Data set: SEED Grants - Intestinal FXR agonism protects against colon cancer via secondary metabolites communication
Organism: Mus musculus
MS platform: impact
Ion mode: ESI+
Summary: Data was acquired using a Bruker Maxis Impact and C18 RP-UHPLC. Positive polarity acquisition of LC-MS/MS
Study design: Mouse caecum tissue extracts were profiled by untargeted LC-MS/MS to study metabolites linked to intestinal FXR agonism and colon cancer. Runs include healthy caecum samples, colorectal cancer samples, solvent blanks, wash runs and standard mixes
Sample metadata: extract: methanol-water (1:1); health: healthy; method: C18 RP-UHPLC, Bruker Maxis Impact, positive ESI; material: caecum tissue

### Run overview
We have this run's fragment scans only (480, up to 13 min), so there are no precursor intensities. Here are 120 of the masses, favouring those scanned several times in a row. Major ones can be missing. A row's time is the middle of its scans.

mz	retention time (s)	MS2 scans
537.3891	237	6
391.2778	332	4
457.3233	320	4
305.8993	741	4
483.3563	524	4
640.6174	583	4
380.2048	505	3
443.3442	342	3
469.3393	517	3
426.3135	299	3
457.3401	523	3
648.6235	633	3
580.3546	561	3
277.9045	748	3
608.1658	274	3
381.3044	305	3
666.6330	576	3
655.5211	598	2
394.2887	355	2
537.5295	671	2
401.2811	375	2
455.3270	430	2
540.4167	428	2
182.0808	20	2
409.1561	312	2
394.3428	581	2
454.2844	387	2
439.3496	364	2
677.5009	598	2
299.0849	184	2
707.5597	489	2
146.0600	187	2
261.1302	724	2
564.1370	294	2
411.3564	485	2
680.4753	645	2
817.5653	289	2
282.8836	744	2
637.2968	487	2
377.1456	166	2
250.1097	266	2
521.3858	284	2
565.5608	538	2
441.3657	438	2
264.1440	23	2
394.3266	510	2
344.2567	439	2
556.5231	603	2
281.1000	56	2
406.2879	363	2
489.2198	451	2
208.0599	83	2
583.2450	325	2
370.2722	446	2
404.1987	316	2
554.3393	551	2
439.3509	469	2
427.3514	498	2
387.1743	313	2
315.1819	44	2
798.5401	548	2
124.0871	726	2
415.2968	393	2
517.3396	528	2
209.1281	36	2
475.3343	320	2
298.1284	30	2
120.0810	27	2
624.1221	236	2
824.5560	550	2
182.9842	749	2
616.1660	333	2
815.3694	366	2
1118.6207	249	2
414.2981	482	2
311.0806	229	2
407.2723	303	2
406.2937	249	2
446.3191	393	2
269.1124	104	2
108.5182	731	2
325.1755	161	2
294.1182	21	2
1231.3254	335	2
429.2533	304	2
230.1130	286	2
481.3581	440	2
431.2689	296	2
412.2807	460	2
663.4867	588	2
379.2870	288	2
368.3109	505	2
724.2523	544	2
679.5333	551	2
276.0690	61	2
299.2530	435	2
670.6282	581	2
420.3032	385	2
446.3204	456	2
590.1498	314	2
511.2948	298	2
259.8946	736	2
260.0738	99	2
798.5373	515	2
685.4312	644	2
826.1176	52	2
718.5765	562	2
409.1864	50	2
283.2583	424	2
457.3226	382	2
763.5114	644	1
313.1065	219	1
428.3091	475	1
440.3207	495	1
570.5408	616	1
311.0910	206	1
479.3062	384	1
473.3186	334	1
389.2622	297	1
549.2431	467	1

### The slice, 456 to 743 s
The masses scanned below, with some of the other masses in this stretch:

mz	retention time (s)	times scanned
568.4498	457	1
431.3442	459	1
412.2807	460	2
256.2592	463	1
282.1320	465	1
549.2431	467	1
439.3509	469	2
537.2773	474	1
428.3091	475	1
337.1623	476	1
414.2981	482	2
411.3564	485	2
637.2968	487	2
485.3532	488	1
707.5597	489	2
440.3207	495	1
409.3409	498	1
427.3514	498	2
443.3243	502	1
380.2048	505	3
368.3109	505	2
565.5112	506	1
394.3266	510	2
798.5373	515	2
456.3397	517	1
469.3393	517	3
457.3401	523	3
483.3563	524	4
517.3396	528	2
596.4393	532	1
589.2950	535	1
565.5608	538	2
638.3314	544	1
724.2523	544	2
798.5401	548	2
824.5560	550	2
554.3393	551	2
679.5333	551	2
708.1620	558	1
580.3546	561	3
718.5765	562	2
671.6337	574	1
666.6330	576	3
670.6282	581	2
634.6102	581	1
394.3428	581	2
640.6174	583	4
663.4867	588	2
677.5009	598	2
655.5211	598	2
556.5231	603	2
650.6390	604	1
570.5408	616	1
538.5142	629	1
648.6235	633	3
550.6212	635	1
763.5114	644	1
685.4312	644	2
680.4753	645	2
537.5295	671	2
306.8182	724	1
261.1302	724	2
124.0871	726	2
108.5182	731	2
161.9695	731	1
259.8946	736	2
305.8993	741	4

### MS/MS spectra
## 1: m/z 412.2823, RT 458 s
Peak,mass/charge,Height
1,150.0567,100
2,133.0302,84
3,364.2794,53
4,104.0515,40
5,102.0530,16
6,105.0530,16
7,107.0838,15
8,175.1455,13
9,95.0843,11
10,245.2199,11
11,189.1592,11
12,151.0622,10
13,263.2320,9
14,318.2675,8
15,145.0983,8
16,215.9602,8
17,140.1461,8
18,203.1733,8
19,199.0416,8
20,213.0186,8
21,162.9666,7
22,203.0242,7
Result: Precursor loses CH4S to 364.2794. No formula scored well. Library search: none.

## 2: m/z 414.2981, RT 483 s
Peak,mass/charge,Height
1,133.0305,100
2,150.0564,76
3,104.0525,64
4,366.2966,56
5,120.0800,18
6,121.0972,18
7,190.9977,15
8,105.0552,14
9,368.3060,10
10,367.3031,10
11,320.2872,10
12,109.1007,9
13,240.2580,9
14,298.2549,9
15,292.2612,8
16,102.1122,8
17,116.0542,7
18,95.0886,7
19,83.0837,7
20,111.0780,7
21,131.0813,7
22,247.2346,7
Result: Precursor loses CH4S to 366.2966. Fragments with one fitting formula: 109.1007 C8H13+. No formula scored well. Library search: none.

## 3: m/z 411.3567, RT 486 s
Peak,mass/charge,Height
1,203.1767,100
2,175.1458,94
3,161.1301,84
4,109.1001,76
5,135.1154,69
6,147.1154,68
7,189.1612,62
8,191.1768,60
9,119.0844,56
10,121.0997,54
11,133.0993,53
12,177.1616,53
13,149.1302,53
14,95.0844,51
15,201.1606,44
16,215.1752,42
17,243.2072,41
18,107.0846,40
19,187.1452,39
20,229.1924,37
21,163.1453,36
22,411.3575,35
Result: No formula scored well. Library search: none.

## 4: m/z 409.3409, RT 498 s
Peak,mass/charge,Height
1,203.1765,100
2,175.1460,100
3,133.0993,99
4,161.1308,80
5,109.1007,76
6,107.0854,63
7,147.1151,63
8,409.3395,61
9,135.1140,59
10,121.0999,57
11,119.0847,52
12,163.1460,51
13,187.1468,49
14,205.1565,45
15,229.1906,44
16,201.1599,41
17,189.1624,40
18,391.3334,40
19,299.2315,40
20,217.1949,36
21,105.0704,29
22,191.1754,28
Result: Ion formula probably C24H45N2O3+. Another ion of the same compound would help confirm this.

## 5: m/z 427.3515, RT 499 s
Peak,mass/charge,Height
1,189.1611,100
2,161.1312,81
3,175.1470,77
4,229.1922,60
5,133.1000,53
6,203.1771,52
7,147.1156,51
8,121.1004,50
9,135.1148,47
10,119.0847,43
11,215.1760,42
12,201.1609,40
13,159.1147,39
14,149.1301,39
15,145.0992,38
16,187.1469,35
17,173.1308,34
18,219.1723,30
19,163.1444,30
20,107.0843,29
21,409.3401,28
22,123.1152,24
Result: Precursor loses H2O to 409.3401. No formula scored well. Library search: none. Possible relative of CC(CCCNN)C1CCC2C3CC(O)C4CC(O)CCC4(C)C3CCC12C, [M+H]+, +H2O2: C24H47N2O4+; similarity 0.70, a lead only.

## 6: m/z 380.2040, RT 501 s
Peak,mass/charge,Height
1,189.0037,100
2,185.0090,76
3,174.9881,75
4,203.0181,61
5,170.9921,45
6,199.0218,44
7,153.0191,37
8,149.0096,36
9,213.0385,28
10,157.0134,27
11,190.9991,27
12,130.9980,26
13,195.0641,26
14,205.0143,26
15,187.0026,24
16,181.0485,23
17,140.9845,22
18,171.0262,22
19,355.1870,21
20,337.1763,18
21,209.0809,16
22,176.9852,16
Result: Formula candidates: C18H31NNaO6+, score 0.10. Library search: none.

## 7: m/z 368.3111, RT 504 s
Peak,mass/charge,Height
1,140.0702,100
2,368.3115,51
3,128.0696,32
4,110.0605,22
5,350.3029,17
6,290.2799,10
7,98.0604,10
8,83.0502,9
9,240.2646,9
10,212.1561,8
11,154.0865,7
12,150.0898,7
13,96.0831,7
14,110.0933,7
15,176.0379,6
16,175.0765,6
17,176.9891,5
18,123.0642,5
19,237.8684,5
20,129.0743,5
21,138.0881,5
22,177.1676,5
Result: Precursor loses H2O to 350.3029. Fragments with one fitting formula: 83.0502 C5H7O+. No formula scored well. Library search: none.

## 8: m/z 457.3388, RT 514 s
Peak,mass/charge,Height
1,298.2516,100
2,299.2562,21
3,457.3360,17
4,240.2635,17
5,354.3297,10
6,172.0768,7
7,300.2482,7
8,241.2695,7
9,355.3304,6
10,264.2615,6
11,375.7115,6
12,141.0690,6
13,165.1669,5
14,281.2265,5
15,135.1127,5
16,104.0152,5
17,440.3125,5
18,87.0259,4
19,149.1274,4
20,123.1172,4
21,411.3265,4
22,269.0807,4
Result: Formula candidates: C23H45N4O5+, score 0.28; C28H45N2O3+, score 0.16. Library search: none.

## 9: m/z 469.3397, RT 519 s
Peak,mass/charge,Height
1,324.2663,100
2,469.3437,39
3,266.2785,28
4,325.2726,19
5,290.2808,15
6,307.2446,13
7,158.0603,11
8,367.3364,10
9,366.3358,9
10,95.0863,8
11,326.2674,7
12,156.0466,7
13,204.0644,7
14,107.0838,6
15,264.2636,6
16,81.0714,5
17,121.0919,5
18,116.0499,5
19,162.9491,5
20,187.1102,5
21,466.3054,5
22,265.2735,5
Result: Fragments with one fitting formula: 116.0499 C8H6N+, 95.0863 C7H11+. No formula scored well. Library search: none.

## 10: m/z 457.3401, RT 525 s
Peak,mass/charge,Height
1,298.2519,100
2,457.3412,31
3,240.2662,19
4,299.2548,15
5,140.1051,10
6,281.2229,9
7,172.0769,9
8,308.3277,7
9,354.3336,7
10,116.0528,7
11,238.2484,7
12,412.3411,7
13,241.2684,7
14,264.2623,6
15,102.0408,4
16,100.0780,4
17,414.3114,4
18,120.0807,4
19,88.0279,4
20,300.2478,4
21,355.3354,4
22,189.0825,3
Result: Ion formula probably C28H45N2O3+. A better scan would help confirm this.

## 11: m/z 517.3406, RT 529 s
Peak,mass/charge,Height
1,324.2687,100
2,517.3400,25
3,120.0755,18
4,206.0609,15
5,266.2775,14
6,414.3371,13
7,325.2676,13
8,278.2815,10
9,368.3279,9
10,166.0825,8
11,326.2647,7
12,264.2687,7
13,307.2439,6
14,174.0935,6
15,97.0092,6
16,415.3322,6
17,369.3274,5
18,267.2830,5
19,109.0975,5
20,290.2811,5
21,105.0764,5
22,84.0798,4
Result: Ion C30H49N2O3S+, likely [M+H]+ of C30H48N2O3S; structure open. A better scan would help confirm this.
Chance of each structure for C30H48N2O3S [M+H]+: 0.12 CCCCCC=CCC=CCCCCCCCCNC(CS)C(=O)NC(Cc1ccccc1)C(=O)O (in silico); 0.04 O=C(O)C(Cc1ccccc1)NC(=O)C1CSC2(CCCCCCCCCCCCCCCCC2)N1 (in silico); 0.84 other

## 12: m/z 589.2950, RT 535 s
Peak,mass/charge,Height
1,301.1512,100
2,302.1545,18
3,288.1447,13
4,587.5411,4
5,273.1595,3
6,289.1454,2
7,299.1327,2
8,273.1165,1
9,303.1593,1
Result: Ion formula probably C33H41N4O6+.

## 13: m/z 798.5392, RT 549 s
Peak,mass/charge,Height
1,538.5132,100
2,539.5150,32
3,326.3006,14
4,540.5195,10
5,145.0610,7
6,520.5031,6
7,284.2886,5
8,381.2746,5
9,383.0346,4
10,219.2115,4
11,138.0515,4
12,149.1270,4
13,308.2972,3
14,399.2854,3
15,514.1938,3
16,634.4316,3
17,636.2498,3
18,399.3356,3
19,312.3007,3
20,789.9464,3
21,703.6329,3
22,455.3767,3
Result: Ion formula probably C40H80NO12S+. Class: Sphingolipids.

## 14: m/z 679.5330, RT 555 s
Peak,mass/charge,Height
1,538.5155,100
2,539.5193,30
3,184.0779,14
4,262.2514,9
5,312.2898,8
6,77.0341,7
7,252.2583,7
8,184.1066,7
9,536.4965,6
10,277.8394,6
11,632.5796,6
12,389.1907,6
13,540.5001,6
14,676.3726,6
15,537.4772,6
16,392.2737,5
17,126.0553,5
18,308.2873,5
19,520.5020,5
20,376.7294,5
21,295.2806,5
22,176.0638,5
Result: Precursor loses C2H8NO4P to 538.5155. Ion formula probably C36H76N2O7P+. A better scan would help confirm this.

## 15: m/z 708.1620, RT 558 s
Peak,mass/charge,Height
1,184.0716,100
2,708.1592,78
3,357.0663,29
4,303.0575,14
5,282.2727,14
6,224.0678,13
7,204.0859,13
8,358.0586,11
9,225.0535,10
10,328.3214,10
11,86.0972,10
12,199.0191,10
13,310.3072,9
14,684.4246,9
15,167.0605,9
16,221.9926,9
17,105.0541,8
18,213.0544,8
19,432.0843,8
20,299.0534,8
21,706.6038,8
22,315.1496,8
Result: Fragments with one fitting formula: 105.0541 C4H9O3+, 86.0972 C5H12N+. No formula scored well. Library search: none.

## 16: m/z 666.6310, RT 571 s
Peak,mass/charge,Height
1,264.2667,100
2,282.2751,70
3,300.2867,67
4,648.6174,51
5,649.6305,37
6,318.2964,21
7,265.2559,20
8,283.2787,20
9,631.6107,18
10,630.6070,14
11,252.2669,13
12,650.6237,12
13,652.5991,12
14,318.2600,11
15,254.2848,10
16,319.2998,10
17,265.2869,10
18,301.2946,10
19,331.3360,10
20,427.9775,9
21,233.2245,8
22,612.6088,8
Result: Precursor loses H2O to 648.6174, 2 H2O to 630.6070. No formula scored well. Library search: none.

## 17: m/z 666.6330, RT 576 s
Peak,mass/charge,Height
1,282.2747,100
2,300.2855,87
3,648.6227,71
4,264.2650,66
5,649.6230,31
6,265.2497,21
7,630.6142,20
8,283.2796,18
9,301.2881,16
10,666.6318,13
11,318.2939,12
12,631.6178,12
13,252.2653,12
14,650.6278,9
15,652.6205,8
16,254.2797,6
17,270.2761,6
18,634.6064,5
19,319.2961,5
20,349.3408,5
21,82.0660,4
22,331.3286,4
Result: Precursor loses H2O to 648.6227, 2 H2O to 630.6142. Ion formula probably C42H84NO4+. A better scan would help confirm this. Some main peaks are unassigned, so the spectrum may be mixed.

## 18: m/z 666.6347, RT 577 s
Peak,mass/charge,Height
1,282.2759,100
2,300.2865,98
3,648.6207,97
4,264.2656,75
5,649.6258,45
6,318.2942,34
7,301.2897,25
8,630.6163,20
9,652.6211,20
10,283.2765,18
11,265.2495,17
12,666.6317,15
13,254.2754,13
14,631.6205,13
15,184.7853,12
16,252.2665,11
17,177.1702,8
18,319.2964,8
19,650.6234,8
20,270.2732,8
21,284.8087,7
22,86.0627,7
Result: Precursor loses 2 H2O to 630.6163. No formula scored well. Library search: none.

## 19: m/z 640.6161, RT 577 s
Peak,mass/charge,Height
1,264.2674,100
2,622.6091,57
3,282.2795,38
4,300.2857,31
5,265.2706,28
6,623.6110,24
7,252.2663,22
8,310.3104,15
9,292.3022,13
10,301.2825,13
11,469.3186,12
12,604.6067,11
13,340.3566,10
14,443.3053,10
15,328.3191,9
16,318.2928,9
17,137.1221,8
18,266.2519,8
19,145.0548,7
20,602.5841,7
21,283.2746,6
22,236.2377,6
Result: Precursor loses H2O to 622.6091. Formula candidates: C40H83NO2P+, score 0.09. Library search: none.

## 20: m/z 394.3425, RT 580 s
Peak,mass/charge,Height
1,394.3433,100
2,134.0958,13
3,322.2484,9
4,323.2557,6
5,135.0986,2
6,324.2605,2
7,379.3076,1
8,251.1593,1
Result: Formula candidates: C23H44N3O2+, score 0.27. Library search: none.

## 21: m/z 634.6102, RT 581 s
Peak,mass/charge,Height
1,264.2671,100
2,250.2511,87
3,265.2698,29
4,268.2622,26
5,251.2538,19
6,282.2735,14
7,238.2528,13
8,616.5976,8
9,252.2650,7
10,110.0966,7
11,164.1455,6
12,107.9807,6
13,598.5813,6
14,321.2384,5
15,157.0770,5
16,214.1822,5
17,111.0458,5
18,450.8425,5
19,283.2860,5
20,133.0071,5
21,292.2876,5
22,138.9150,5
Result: Ion C41H80NO3+, likely [M+H]+ of C41H79NO3; structure open. Class: Sphingolipids. A better scan would help confirm this.

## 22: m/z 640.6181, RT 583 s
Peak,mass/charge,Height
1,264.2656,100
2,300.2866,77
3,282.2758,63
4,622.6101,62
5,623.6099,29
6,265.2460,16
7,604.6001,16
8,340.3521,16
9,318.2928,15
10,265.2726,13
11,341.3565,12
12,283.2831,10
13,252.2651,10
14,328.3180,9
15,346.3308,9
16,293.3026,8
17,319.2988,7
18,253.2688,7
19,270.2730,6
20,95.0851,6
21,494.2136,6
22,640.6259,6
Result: Precursor loses H2O to 622.6101, 2 H2O to 604.6001. Fragments with one fitting formula: 95.0851 C7H11+. No formula scored well. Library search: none.

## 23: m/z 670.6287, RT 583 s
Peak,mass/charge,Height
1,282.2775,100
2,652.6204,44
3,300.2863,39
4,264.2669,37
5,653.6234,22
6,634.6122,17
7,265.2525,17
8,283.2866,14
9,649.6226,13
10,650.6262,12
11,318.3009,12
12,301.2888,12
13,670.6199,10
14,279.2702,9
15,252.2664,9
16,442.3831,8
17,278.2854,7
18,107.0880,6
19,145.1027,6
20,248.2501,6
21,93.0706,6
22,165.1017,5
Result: Precursor loses H2O to 652.6204, HF to 650.6262. Fragments with one fitting formula: 93.0706 C7H9+. No formula scored well. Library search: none.

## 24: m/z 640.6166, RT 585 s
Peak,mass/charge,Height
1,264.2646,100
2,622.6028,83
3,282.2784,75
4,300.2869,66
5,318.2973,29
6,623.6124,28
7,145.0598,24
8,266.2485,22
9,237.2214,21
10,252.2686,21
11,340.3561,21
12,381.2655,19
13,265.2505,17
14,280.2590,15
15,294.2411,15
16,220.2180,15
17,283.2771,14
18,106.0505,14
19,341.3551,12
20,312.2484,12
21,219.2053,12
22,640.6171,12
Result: Fragments with one fitting formula: 145.0598 C5H9N2O3+, 106.0505 C3H8NO3+. No formula scored well. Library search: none.

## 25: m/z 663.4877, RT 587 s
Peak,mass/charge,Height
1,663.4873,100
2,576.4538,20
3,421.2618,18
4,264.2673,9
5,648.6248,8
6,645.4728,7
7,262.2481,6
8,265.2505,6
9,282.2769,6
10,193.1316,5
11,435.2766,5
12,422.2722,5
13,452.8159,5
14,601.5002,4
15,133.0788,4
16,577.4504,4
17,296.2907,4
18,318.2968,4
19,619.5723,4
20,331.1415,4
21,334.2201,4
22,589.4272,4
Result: The ion is C36H68N2NaO7+. A better scan would help confirm this.

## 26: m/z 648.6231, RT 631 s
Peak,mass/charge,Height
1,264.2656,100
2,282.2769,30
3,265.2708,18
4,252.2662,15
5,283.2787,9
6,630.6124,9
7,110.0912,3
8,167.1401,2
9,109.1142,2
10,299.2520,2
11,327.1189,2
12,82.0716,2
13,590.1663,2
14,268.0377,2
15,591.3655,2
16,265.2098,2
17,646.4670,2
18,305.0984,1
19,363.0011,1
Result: Ion formula probably C42H82NO3+. A better scan would help confirm this. Some main peaks are unassigned, so the spectrum may be mixed.

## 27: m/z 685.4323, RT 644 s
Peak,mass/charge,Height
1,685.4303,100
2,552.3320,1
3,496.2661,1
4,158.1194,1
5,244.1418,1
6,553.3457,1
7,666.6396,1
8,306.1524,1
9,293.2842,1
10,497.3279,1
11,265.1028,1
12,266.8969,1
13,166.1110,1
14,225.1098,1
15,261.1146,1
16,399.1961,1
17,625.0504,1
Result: Ion formula probably C42H63NaO4P+. A better scan would help confirm this.

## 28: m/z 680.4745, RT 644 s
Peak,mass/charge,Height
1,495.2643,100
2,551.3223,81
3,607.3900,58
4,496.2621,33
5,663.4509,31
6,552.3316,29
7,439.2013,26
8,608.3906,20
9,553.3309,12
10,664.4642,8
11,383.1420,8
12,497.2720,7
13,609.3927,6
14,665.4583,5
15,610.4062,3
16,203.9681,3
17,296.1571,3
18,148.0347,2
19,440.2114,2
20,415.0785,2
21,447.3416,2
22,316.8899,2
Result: Precursor loses NH3 to 663.4509. Fragments: 663.4509 C42H64O4P+, 607.3900 C38H56O4P+, 496.2621 C29H39NO4P+, 495.2643 C30H40O4P+. Ion formula probably C42H67NO4P+.

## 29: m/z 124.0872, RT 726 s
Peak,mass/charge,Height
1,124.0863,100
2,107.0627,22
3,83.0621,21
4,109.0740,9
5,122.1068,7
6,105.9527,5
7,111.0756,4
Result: The ion is C6H10N3+. A better scan would help confirm this.

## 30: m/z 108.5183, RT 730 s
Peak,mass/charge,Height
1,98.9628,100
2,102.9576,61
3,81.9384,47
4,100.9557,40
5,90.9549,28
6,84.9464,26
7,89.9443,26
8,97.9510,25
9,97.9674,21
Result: Likely inorganic or metal-containing ion.

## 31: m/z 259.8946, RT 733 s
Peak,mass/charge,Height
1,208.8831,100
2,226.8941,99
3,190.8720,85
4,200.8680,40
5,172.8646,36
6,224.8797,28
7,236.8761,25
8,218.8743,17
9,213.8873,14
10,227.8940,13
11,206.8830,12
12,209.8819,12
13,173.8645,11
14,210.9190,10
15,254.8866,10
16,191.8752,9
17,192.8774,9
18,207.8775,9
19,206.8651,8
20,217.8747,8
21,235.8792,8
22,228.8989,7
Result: Likely inorganic or metal-containing ion.

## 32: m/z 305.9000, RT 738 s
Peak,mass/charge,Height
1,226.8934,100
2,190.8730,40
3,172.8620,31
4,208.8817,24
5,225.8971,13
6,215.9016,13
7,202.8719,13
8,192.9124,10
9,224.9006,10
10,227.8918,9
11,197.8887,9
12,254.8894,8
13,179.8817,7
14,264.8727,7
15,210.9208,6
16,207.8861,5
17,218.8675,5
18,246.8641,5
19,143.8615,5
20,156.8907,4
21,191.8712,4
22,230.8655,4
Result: Likely inorganic or metal-containing ion.

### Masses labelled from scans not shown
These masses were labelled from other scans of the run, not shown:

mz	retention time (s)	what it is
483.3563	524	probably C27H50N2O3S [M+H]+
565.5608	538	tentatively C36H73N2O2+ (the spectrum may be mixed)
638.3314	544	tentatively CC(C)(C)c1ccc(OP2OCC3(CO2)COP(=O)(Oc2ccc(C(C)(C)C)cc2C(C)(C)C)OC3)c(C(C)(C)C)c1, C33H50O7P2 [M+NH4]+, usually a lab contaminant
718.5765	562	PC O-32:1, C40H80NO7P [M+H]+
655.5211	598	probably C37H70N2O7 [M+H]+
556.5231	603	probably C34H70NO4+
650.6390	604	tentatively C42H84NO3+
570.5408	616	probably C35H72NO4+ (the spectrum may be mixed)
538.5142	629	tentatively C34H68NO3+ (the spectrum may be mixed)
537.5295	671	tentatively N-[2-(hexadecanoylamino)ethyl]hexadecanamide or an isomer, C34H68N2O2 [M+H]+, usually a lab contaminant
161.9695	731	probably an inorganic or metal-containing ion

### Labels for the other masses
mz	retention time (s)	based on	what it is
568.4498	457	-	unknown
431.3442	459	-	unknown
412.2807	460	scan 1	unknown
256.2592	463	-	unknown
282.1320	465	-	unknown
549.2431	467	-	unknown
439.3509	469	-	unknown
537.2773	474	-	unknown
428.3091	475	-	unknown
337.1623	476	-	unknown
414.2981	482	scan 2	unknown
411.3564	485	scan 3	unknown
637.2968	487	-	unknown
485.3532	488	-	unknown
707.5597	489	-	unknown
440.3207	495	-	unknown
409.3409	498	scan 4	tentatively C24H45N2O3+
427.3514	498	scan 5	unknown
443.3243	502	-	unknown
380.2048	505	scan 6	unknown
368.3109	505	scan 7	unknown
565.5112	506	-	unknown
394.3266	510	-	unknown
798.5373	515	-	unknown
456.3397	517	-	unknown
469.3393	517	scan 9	unknown
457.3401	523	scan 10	tentatively C28H45N2O3+
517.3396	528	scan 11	probably C30H48N2O3S [M+H]+
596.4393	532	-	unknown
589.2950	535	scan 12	tentatively C33H41N4O6+
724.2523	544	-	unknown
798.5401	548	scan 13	tentatively C40H80NO12S+
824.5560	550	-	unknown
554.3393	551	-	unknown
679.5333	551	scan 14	tentatively C36H76N2O7P+
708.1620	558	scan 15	unknown
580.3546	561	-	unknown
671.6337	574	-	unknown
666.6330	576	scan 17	tentatively C42H84NO4+ (the spectrum may be mixed)
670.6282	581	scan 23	unknown
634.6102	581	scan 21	probably C41H79NO3 [M+H]+
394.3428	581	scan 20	unknown
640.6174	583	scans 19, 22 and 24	unknown
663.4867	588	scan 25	probably C36H68N2NaO7+
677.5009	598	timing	probably [M+Na]+ of the molecule that gives 655.5211 (C37H70N2O7)
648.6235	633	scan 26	tentatively C42H82NO3+ (the spectrum may be mixed)
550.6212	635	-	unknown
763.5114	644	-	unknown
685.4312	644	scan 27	tentatively C42H63NaO4P+
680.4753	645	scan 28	tentatively C42H67NO4P+
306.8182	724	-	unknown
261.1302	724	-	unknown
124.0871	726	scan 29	probably C6H10N3+
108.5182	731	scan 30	probably an inorganic or metal-containing ion
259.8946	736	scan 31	probably an inorganic or metal-containing ion
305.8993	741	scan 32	probably an inorganic or metal-containing ion

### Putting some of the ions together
- At 598 s, 2 masses probably come from one molecule, C37H70N2O7: 655.5211 [M+H]+ and 677.5009 [M+Na]+.